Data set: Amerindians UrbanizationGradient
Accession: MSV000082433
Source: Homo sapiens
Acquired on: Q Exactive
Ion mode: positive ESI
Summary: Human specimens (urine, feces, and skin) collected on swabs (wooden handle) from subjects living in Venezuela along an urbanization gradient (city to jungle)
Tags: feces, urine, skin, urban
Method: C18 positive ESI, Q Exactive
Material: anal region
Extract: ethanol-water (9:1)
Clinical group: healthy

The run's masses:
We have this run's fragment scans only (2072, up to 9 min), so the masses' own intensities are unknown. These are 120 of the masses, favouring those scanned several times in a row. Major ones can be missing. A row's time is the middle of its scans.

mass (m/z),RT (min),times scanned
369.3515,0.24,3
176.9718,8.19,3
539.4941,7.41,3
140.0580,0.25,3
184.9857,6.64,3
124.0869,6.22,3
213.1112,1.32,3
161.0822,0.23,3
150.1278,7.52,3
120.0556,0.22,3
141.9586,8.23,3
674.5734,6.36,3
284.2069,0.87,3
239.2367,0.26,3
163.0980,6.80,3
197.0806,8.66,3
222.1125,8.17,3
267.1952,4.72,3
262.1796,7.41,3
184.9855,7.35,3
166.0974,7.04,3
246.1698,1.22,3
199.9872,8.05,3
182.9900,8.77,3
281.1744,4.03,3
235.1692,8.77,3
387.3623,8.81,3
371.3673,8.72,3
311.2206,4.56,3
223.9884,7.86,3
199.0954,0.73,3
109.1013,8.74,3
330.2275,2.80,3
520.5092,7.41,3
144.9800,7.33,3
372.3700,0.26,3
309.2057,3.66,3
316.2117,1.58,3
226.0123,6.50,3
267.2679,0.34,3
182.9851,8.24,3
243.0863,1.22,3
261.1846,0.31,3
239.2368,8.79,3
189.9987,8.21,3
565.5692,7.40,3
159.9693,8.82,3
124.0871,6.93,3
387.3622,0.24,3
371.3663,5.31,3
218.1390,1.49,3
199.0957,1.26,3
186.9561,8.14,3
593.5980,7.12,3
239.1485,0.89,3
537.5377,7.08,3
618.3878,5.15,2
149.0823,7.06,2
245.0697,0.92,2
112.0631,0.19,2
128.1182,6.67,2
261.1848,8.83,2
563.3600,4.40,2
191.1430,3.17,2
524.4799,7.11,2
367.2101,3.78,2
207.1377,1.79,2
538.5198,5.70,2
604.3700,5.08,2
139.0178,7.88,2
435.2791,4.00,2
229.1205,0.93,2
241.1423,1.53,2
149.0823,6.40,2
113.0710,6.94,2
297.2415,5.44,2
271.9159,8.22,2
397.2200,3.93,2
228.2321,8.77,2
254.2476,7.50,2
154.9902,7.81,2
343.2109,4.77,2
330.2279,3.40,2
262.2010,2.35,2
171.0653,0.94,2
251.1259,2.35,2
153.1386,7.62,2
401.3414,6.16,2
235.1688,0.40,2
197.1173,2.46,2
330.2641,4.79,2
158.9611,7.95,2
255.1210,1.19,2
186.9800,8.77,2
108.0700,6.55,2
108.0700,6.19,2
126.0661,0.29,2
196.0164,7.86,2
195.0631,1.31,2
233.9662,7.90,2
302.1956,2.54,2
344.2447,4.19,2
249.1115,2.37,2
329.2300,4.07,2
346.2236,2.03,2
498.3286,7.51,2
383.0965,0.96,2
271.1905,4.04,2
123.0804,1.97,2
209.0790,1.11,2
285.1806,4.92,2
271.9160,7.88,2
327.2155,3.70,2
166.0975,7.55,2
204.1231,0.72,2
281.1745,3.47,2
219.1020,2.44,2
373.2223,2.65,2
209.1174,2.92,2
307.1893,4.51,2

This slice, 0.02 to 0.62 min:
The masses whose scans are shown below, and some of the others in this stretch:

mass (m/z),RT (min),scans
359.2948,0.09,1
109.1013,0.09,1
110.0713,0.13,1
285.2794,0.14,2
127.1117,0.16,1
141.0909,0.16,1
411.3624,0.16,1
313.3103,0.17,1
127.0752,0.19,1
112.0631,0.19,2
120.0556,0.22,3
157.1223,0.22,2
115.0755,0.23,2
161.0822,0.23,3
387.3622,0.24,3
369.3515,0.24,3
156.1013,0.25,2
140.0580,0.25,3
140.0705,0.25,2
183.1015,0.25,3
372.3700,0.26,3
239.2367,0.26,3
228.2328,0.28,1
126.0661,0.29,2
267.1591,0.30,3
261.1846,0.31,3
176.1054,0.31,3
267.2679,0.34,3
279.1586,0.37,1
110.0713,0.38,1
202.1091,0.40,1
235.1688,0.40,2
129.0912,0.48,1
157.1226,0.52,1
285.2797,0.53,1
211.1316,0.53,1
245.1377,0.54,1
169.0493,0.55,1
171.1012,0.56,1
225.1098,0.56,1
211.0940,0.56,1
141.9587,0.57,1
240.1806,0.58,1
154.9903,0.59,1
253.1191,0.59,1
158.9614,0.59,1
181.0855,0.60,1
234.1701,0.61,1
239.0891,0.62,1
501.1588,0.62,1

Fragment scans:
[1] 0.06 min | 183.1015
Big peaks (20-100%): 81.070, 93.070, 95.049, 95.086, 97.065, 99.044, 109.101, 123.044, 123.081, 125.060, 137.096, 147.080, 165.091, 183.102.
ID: Composition C10H15O3+; not identified further.
Peak formulas, by exact mass: 81.070 C6H9+ (C4H6O3 lost); 93.070 C7H9+ (C3H6O3 lost); 95.049 C6H7O+ (C4H8O2 lost); 95.086 C7H11+ (C3H4O3 lost); 97.065 C6H9O+ (C4H6O2 lost); 99.044 C5H7O2+ (C5H8O lost); 109.101 C8H13+ (C2H2O3 lost); 123.044 C7H7O2+ (C3H8O lost); 125.060 C7H9O2+ (C3H6O lost); 137.096 C9H13O+ (CH2O2 lost); 147.080 C10H11O+ (2 H2O lost); 165.091 C10H13O2+ (H2O lost); 183.102 precursor

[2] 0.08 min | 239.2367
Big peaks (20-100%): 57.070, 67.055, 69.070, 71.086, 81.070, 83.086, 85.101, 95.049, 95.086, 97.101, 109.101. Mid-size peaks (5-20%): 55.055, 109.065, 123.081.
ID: Composition C16H31O+; not identified further. Class: Fatty Acyls.
Peak formulas, by exact mass: 55.055 C4H7+ (C12H24O lost); 57.070 C4H9+ (C12H22O lost); 67.055 C5H7+ (C11H24O lost); 69.070 C5H9+ (C11H22O lost); 71.086 C5H11+ (C11H20O lost); 81.070 C6H9+ (C10H22O lost); 83.086 C6H11+ (C10H20O lost); 85.101 C6H13+ (C10H18O lost); 95.086 C7H11+ (C9H20O lost); 97.101 C7H13+ (C9H18O lost); 109.101 C8H13+ (C8H18O lost)

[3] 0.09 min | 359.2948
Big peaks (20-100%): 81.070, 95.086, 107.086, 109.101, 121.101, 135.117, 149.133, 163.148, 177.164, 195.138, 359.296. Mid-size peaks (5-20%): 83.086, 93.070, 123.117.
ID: Composition C24H39O2+; not identified further. Class: Steroids and steroid derivatives.
Peak formulas, by exact mass: 81.070 C6H9+; 83.086 C6H11+; 93.070 C7H9+; 95.086 C7H11+; 107.086 C8H11+; 109.101 C8H13+; 123.117 C9H15+; 135.117 C10H15+; 149.133 C11H17+; 163.148 C12H19+ (C12H20O2 lost); 177.164 C13H21+ (C11H18O2 lost); 195.138 C12H19O2+ (C12H20 lost); 359.296 precursor

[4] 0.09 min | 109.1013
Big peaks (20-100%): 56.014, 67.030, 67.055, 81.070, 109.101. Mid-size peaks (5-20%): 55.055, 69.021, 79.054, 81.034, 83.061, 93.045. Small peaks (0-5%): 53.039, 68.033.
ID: Composition C8H13+; not identified further. Possibly formed in the source.
Peak formulas, by exact mass: 53.039 C4H5+ (C4H8 lost); 55.055 C4H7+ (C4H6 lost); 67.055 C5H7+ (C3H6 lost); 79.054 C6H7+ (C2H6 lost); 81.070 C6H9+ (C2H4 lost); 109.101 precursor

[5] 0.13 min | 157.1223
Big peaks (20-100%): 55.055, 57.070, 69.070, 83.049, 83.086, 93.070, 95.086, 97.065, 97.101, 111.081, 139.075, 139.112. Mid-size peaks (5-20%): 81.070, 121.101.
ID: Ion C9H17O2+, likely [M+H]+ of C9H16O2; structure open. Class: Lactones.
Possible structures for C9H16O2 [M+H]+ (probability): Hept-trans-2-en-1-yl acetate, CCCCC=CCOC(C)=O (0.07); hex-2-en-1-yl propanoate, CCCC=CCOC(=O)CC (0.06); Delta-nonalactone, CCCCC1CCCC(=O)O1 (0.04); Allyl hexanoate, C=CCOC(=O)CCCCC (0.03); something else (0.80)
Peak formulas, by exact mass: 55.055 C4H7+ (C5H10O2 lost); 57.070 C4H9+ (C5H8O2 lost); 69.070 C5H9+ (C4H8O2 lost); 81.070 C6H9+ (C3H8O2 lost); 83.049 C5H7O+ (C4H10O lost); 83.086 C6H11+ (C3H6O2 lost); 93.070 C7H9+; 95.086 C7H11+ (C2H6O2 lost); 97.065 C6H9O+ (C3H8O lost); 97.101 C7H13+ (C2H4O2 lost); 111.081 C7H11O+ (C2H6O lost); 139.112 C9H15O+ (H2O lost)

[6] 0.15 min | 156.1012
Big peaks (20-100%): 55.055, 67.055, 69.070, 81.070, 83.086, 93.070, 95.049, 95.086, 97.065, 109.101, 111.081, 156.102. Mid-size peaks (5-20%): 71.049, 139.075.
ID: Composition C8H14NO2+; not identified further.
Peak formulas, by exact mass: 55.055 C4H7+ (C4H7NO2 lost); 67.055 C5H7+ (C3H7NO2 lost); 69.070 C5H9+ (C3H5NO2 lost); 71.049 C4H7O+ (C4H7NO lost); 81.070 C6H9+ (C2H5NO2 lost); 83.086 C6H11+ (C2H3NO2 lost); 93.070 C7H9+ (CH5NO2 lost); 95.049 C6H7O+ (C2H7NO lost); 95.086 C7H11+ (CH3NO2 lost); 97.065 C6H9O+ (C2H5NO lost); 111.081 C7H11O+ (CH3NO lost); 139.075 C8H11O2+ (NH3 lost); 156.102 precursor

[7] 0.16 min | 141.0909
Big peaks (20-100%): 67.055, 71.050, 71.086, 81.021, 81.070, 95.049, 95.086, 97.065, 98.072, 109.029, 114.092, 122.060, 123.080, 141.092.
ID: Composition C8H13O2+; not identified further.
Peak formulas, by exact mass: 67.055 C5H7+ (C3H6O2 lost); 71.050 C4H7O+ (C4H6O lost); 71.086 C5H11+ (C3H2O2 lost); 81.070 C6H9+ (C2H4O2 lost); 95.049 C6H7O+ (C2H6O lost); 95.086 C7H11+ (CH2O2 lost); 97.065 C6H9O+ (C2H4O lost); 141.092 precursor

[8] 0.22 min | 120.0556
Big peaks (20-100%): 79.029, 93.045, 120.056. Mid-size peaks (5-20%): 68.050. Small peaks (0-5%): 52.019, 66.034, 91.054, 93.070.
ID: Composition C6H6N3+; not identified further.
Peak formulas, by exact mass: 52.019 C3H2N+ (C3H4N2 lost); 66.034 C4H4N+ (C2H2N2 lost); 79.029 C4H3N2+ (C2H3N lost); 93.045 C5H5N2+ (HCN lost); 120.056 precursor

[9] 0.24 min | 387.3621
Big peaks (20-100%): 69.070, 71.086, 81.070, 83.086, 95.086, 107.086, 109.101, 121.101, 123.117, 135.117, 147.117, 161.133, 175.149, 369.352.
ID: Ion C27H47O+, likely [M+H]+ of C27H46O; structure open. Class: Steroids and steroid derivatives.
Possible structures for C27H46O [M+H]+ (probability): Cholestan-3-One, CC(C)CCCC(C)C1CCC2C3CCC4CC(=O)CCC4(C)C3CCC12C (0.17); CC(C)CCCC(C)C1CCC2C3CCC4CC(O)CCC45CC35CCC12C (0.05); something else (0.78)
Peak formulas, by exact mass: 69.070 C5H9+; 71.086 C5H11+; 81.070 C6H9+; 83.086 C6H11+; 95.086 C7H11+; 107.086 C8H11+; 109.101 C8H13+; 123.117 C9H15+; 135.117 C10H15+; 147.117 C11H15+; 161.133 C12H17+; 175.149 C13H19+; 369.352 C27H45+ (H2O lost)

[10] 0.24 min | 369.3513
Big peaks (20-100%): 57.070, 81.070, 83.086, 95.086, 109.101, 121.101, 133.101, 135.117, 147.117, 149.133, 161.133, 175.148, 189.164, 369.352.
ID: Comes out with scan 9, and the two masses fit one molecule, C27H46O, as [M+H]+ there and [M+H-H2O]+ here. The ion is then C27H45+.
Peak formulas, by exact mass: 57.070 C4H9+; 81.070 C6H9+; 83.086 C6H11+; 95.086 C7H11+; 109.101 C8H13+; 135.117 C10H15+; 147.117 C11H15+; 149.133 C11H17+; 161.133 C12H17+; 175.148 C13H19+ (C14H26 lost); 189.164 C14H21+ (C13H24 lost); 369.352 precursor

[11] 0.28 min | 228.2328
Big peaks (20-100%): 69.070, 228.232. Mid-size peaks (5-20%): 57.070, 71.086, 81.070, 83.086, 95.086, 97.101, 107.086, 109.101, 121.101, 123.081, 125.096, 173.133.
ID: Composition C14H30NO+; not identified further.
Peak formulas, by exact mass: 57.070 C4H9+ (C10H21NO lost); 69.070 C5H9+ (C9H21NO lost); 71.086 C5H11+ (C9H19NO lost); 81.070 C6H9+; 83.086 C6H11+ (C8H19NO lost); 95.086 C7H11+; 97.101 C7H13+ (C7H17NO lost); 107.086 C8H11+; 109.101 C8H13+; 228.232 precursor

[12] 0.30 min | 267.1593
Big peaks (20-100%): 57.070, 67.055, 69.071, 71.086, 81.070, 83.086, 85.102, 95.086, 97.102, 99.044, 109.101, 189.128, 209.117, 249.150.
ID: Composition C15H23O4+; not identified further.
Peak formulas, by exact mass: 57.070 C4H9+; 67.055 C5H7+; 69.071 C5H9+ (C10H14O4 lost); 71.086 C5H11+ (C10H12O4 lost); 81.070 C6H9+ (C9H14O4 lost); 83.086 C6H11+ (C9H12O4 lost); 85.102 C6H13+ (C9H10O4 lost); 95.086 C7H11+ (C8H12O4 lost); 97.102 C7H13+ (C8H10O4 lost); 99.044 C5H7O2+ (C10H16O2 lost); 109.101 C8H13+ (C7H10O4 lost); 189.128 C13H17O+ (C2H6O3 lost); 209.117 C12H17O3+ (C3H6O lost); 249.150 C15H21O3+ (H2O lost)

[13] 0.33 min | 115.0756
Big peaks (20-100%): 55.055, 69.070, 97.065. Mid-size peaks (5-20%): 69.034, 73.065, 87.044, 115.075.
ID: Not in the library, but it fragments like Mevalolactone (CC1(O)CCOC(=O)C1) offset by -15.9949 = -O. Formula C6H10O2, [M+H]+. Reads as one oxygen fewer (a deoxy form).
Peak formulas, by exact mass: 55.055 C4H7+ (C2H4O2 lost); 69.034 C4H5O+ (C2H6O lost); 69.070 C5H9+ (CH2O2 lost); 73.065 C4H9O+ (C2H2O lost); 87.044 C4H7O2+ (C2H4 lost); 97.065 C6H9O+ (H2O lost); 115.075 precursor

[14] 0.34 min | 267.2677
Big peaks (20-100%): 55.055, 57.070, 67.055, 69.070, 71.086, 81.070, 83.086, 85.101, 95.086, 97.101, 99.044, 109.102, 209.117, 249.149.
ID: Composition C18H35O+; not identified further.
Peak formulas, by exact mass: 55.055 C4H7+; 57.070 C4H9+; 67.055 C5H7+; 69.070 C5H9+ (C13H26O lost); 71.086 C5H11+ (C13H24O lost); 81.070 C6H9+ (C12H26O lost); 83.086 C6H11+ (C12H24O lost); 85.101 C6H13+ (C12H22O lost); 95.086 C7H11+ (C11H24O lost); 97.101 C7H13+ (C11H22O lost); 109.102 C8H13+ (C10H22O lost)

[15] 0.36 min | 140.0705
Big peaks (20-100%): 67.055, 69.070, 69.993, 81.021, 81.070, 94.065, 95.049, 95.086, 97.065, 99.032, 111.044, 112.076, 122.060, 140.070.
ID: Composition C7H10NO2+; not identified further.
Peak formulas, by exact mass: 67.055 C5H7+ (C2H3NO2 lost); 69.070 C5H9+ (C2HNO2 lost); 69.993 C2NO2+ (C5H10 lost); 81.021 C4H3NO+•; 81.070 C6H9+ (CHNO2 lost); 94.065 C6H8N+ (CH2O2 lost); 95.049 C6H7O+ (CH3NO lost); 97.065 C6H9O+ (HNCO lost); 111.044 C6H7O2+ (CH3N lost); 112.076 C6H10NO+ (CO lost); 122.060 C7H8NO+ (H2O lost); 140.070 precursor

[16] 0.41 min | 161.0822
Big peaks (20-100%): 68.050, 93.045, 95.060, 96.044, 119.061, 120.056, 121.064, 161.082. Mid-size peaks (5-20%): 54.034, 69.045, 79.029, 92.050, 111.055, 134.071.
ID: Composition C8H9N4+; not identified further.
Peak formulas, by exact mass: 54.034 C3H4N+ (C5H5N3 lost); 68.050 C4H6N+ (C4H3N3 lost); 69.045 C3H5N2+ (C5H4N2 lost); 79.029 C4H3N2+ (C4H6N2 lost); 92.050 C6H6N+ (C2H3N3 lost); 93.045 C5H5N2+ (C3H4N2 lost); 95.060 C5H7N2+ (C3H2N2 lost); 119.061 C7H7N2+ (CH2N2 lost); 120.056 C6H6N3+ (C2H3N lost); 121.064 C6H7N3+•; 134.071 C7H8N3+ (HCN lost); 161.082 precursor

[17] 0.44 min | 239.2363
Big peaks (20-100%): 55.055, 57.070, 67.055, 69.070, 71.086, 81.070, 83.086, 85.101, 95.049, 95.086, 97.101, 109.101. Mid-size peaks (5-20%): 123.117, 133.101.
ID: Composition C16H31O+; not identified further. Class: Fatty Acyls.
Peak formulas, by exact mass: 55.055 C4H7+ (C12H24O lost); 57.070 C4H9+ (C12H22O lost); 67.055 C5H7+ (C11H24O lost); 69.070 C5H9+ (C11H22O lost); 71.086 C5H11+ (C11H20O lost); 81.070 C6H9+ (C10H22O lost); 83.086 C6H11+ (C10H20O lost); 85.101 C6H13+ (C10H18O lost); 95.086 C7H11+ (C9H20O lost); 97.101 C7H13+ (C9H18O lost); 109.101 C8H13+ (C8H18O lost); 123.117 C9H15+ (C7H16O lost)

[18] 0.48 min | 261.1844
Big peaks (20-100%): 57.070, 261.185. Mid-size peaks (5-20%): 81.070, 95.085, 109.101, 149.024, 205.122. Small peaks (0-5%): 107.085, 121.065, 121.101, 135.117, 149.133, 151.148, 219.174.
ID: Composition C17H25O2+; not identified further.
Possible structures for C17H24O2 [M+H]+ (probability): 3-(3,5-ditert-butyl-4-hydroxyphenyl)prop-1-en-1-one, CC(C)(C)c1cc(CC=C=O)cc(C(C)(C)C)c1O (0.12); something else (0.88)
Peak formulas, by exact mass: 57.070 C4H9+; 81.070 C6H9+ (C11H16O2 lost); 95.085 C7H11+ (C10H14O2 lost); 107.085 C8H11+ (C9H14O2 lost); 109.101 C8H13+ (C9H12O2 lost); 121.065 C8H9O+ (C9H16O lost); 135.117 C10H15+ (C7H10O2 lost); 149.133 C11H17+ (C6H8O2 lost); 151.148 C11H19+ (C6H6O2 lost); 205.122 C13H17O2+ (C4H8 lost); 219.174 C15H23O+ (C2H2O lost); 261.185 precursor

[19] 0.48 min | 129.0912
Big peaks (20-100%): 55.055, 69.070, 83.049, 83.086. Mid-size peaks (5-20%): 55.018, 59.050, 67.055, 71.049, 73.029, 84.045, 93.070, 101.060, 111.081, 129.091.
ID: Ion C7H13O2+, likely [M+H]+ of C7H12O2; structure open.
Peak formulas, by exact mass: 55.018 C3H3O+ (C4H10O lost); 55.055 C4H7+ (C3H6O2 lost); 59.050 C3H7O+ (C4H6O lost); 67.055 C5H7+ (C2H6O2 lost); 69.070 C5H9+ (C2H4O2 lost); 71.049 C4H7O+ (C3H6O lost); 73.029 C3H5O2+ (C4H8 lost); 83.049 C5H7O+ (C2H6O lost); 83.086 C6H11+ (CH2O2 lost); 93.070 C7H9+ (2 H2O lost); 101.060 C5H9O2+ (C2H4 lost); 111.081 C7H11O+ (H2O lost); 129.091 precursor

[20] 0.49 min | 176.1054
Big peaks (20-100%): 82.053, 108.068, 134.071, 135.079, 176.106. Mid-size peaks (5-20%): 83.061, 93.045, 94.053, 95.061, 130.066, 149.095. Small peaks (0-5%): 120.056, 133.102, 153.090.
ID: Tentative composition C9H15NNaO+. Another ion of the same compound would help confirm this.

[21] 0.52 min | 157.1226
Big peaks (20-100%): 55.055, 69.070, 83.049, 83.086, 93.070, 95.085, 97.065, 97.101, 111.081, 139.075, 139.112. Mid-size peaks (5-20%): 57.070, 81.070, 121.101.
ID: Ion C9H17O2+, likely [M+H]+ of C9H16O2; structure open. Class: Lactones.
Possible structures for C9H16O2 [M+H]+ (probability): Hept-trans-2-en-1-yl acetate, CCCCC=CCOC(C)=O (0.07); hex-2-en-1-yl propanoate, CCCC=CCOC(=O)CC (0.06); Delta-nonalactone, CCCCC1CCCC(=O)O1 (0.04); Allyl hexanoate, C=CCOC(=O)CCCCC (0.03); something else (0.80)
Peak formulas, by exact mass: 55.055 C4H7+ (C5H10O2 lost); 57.070 C4H9+ (C5H8O2 lost); 69.070 C5H9+ (C4H8O2 lost); 81.070 C6H9+ (C3H8O2 lost); 83.049 C5H7O+ (C4H10O lost); 83.086 C6H11+ (C3H6O2 lost); 93.070 C7H9+; 95.085 C7H11+ (C2H6O2 lost); 97.065 C6H9O+ (C3H8O lost); 97.101 C7H13+ (C2H4O2 lost); 111.081 C7H11O+ (C2H6O lost); 139.112 C9H15O+ (H2O lost)

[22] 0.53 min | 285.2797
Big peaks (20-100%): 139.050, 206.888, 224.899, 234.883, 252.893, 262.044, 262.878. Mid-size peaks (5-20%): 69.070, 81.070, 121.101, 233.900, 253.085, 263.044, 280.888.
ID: Composition C18H37O2+; not identified further. This scan alone may not settle the call. Some main peaks are unassigned, so the spectrum may be mixed.

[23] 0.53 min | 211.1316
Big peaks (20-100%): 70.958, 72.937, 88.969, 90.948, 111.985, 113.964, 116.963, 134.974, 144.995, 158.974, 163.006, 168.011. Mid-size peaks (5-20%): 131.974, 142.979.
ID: Tentative composition C12H19O3+. This scan alone may not settle the call. Some main peaks are unassigned, so the spectrum may be mixed.

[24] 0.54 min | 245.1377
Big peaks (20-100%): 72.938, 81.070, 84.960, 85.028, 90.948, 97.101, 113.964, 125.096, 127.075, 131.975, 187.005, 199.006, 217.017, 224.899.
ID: Tentative composition C12H21O5+. Another ion of the same compound would help confirm this.
Peak formulas, by exact mass: 81.070 C6H9+ (C6H12O5 lost); 85.028 C4H5O2+ (C8H16O3 lost); 97.101 C7H13+ (C5H8O5 lost); 127.075 C7H11O2+ (C5H10O3 lost)

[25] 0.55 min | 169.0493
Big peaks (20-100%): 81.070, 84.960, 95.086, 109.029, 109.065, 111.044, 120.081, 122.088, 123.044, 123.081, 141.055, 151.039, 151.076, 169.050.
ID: Losses from the precursor: H2O to 151.039, CO to 141.055, CH2O2 to 123.044, C2H4O2 to 109.029. Low-mass fragments fit 123.044 C7H7O2+, 111.044 C6H7O2+, 81.070 C6H9+.

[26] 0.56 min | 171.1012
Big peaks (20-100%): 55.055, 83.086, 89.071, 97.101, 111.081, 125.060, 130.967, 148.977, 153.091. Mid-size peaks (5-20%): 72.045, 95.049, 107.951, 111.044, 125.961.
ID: Composition C9H15O3+; not identified further.
Peak formulas, by exact mass: 55.055 C4H7+ (C5H8O3 lost); 83.086 C6H11+ (C3H4O3 lost); 95.049 C6H7O+ (C3H8O2 lost); 97.101 C7H13+ (C2H2O3 lost); 111.044 C6H7O2+ (C3H8O lost); 111.081 C7H11O+ (C2H4O2 lost); 125.060 C7H9O2+ (C2H6O lost); 153.091 C9H13O2+ (H2O lost)

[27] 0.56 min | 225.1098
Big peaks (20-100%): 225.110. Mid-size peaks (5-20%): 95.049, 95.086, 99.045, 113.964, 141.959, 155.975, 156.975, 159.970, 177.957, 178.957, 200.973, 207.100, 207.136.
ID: Tentative composition C10H18NaO4+. This scan alone may not settle the call.

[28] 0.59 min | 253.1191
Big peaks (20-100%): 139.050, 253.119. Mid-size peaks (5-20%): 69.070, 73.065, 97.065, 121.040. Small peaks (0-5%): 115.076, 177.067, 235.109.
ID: Ion C12H17N2O4+, likely [M+H]+ of C12H16N2O4; structure open.
Peak formulas, by exact mass: 69.070 C5H9+ (C7H8N2O4 lost); 73.065 C4H9O+ (C8H8N2O3 lost); 97.065 C6H9O+ (C6H8N2O3 lost); 121.040 C6H5N2O+ (C6H12O3 lost); 139.050 C6H7N2O2+ (C6H10O2 lost); 177.067 C9H9N2O2+ (C3H8O2 lost); 253.119 precursor

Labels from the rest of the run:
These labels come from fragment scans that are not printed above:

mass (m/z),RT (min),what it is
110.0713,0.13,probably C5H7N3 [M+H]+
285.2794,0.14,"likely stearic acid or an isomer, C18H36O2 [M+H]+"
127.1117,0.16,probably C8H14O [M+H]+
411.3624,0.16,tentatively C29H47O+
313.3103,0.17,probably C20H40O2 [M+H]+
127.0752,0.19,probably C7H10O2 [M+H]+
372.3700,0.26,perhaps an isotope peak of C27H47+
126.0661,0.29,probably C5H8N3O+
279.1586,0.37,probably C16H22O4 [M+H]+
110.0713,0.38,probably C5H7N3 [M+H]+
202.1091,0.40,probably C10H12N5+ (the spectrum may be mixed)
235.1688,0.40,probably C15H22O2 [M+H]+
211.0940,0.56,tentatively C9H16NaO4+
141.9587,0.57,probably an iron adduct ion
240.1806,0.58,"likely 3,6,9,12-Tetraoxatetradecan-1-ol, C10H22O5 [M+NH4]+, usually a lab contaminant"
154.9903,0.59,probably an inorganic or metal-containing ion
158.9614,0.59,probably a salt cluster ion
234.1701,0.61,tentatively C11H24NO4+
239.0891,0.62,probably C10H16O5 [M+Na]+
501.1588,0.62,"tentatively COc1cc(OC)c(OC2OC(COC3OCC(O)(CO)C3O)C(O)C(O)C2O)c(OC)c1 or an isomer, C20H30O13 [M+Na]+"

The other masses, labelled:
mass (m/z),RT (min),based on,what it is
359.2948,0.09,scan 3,C24H39O2+
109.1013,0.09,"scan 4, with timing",probably [M+H-H2O]+ of the molecule that gives 127.1117 (C8H14O)
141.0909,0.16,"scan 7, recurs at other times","C8H13O2+ (perhaps background, or a peak's tail)"
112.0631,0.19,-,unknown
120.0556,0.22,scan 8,C6H6N3+
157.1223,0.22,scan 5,probably C9H16O2 [M+H]+
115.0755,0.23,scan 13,probably C6H10O2 [M+H]+
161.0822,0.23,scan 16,C8H9N4+
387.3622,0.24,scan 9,probably C27H46O [M+H]+
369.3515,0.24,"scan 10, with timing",probably [M+H-H2O]+ of the molecule that gives 387.3622 (C27H46O)
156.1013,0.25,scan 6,C8H14NO2+
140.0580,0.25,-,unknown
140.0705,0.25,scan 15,C7H10NO2+
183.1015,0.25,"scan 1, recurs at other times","C10H15O3+ (perhaps background, or a peak's tail)"
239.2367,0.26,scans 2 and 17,C16H31O+
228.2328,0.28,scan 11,C14H30NO+
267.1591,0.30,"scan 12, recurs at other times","C15H23O4+ (perhaps background, or a peak's tail)"
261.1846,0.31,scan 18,C17H25O2+
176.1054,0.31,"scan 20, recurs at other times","tentatively C9H15NNaO+ (perhaps background, or a peak's tail)"
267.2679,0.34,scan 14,C18H35O+
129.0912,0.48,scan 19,probably C7H12O2 [M+H]+
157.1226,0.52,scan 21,probably C9H16O2 [M+H]+
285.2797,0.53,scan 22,probably C18H37O2+ (the spectrum may be mixed)
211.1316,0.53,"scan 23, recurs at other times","tentatively C12H19O3+ (the spectrum may be mixed) (perhaps background, or a peak's tail)"
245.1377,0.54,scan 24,tentatively C12H21O5+
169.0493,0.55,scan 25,unknown
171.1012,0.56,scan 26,C9H15O3+
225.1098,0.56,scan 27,tentatively C10H18NaO4+
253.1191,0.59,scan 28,probably C12H16N2O4 [M+H]+
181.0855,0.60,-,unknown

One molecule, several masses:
- At 0.16 min, 2 masses probably come from one molecule, C8H14O: 127.1117 [M+H]+ and 109.1013 [M+H-H2O]+.
- At 0.24 min, 2 masses probably come from one molecule, C27H46O: 387.3622 [M+H]+ and 369.3515 [M+H-H2O]+.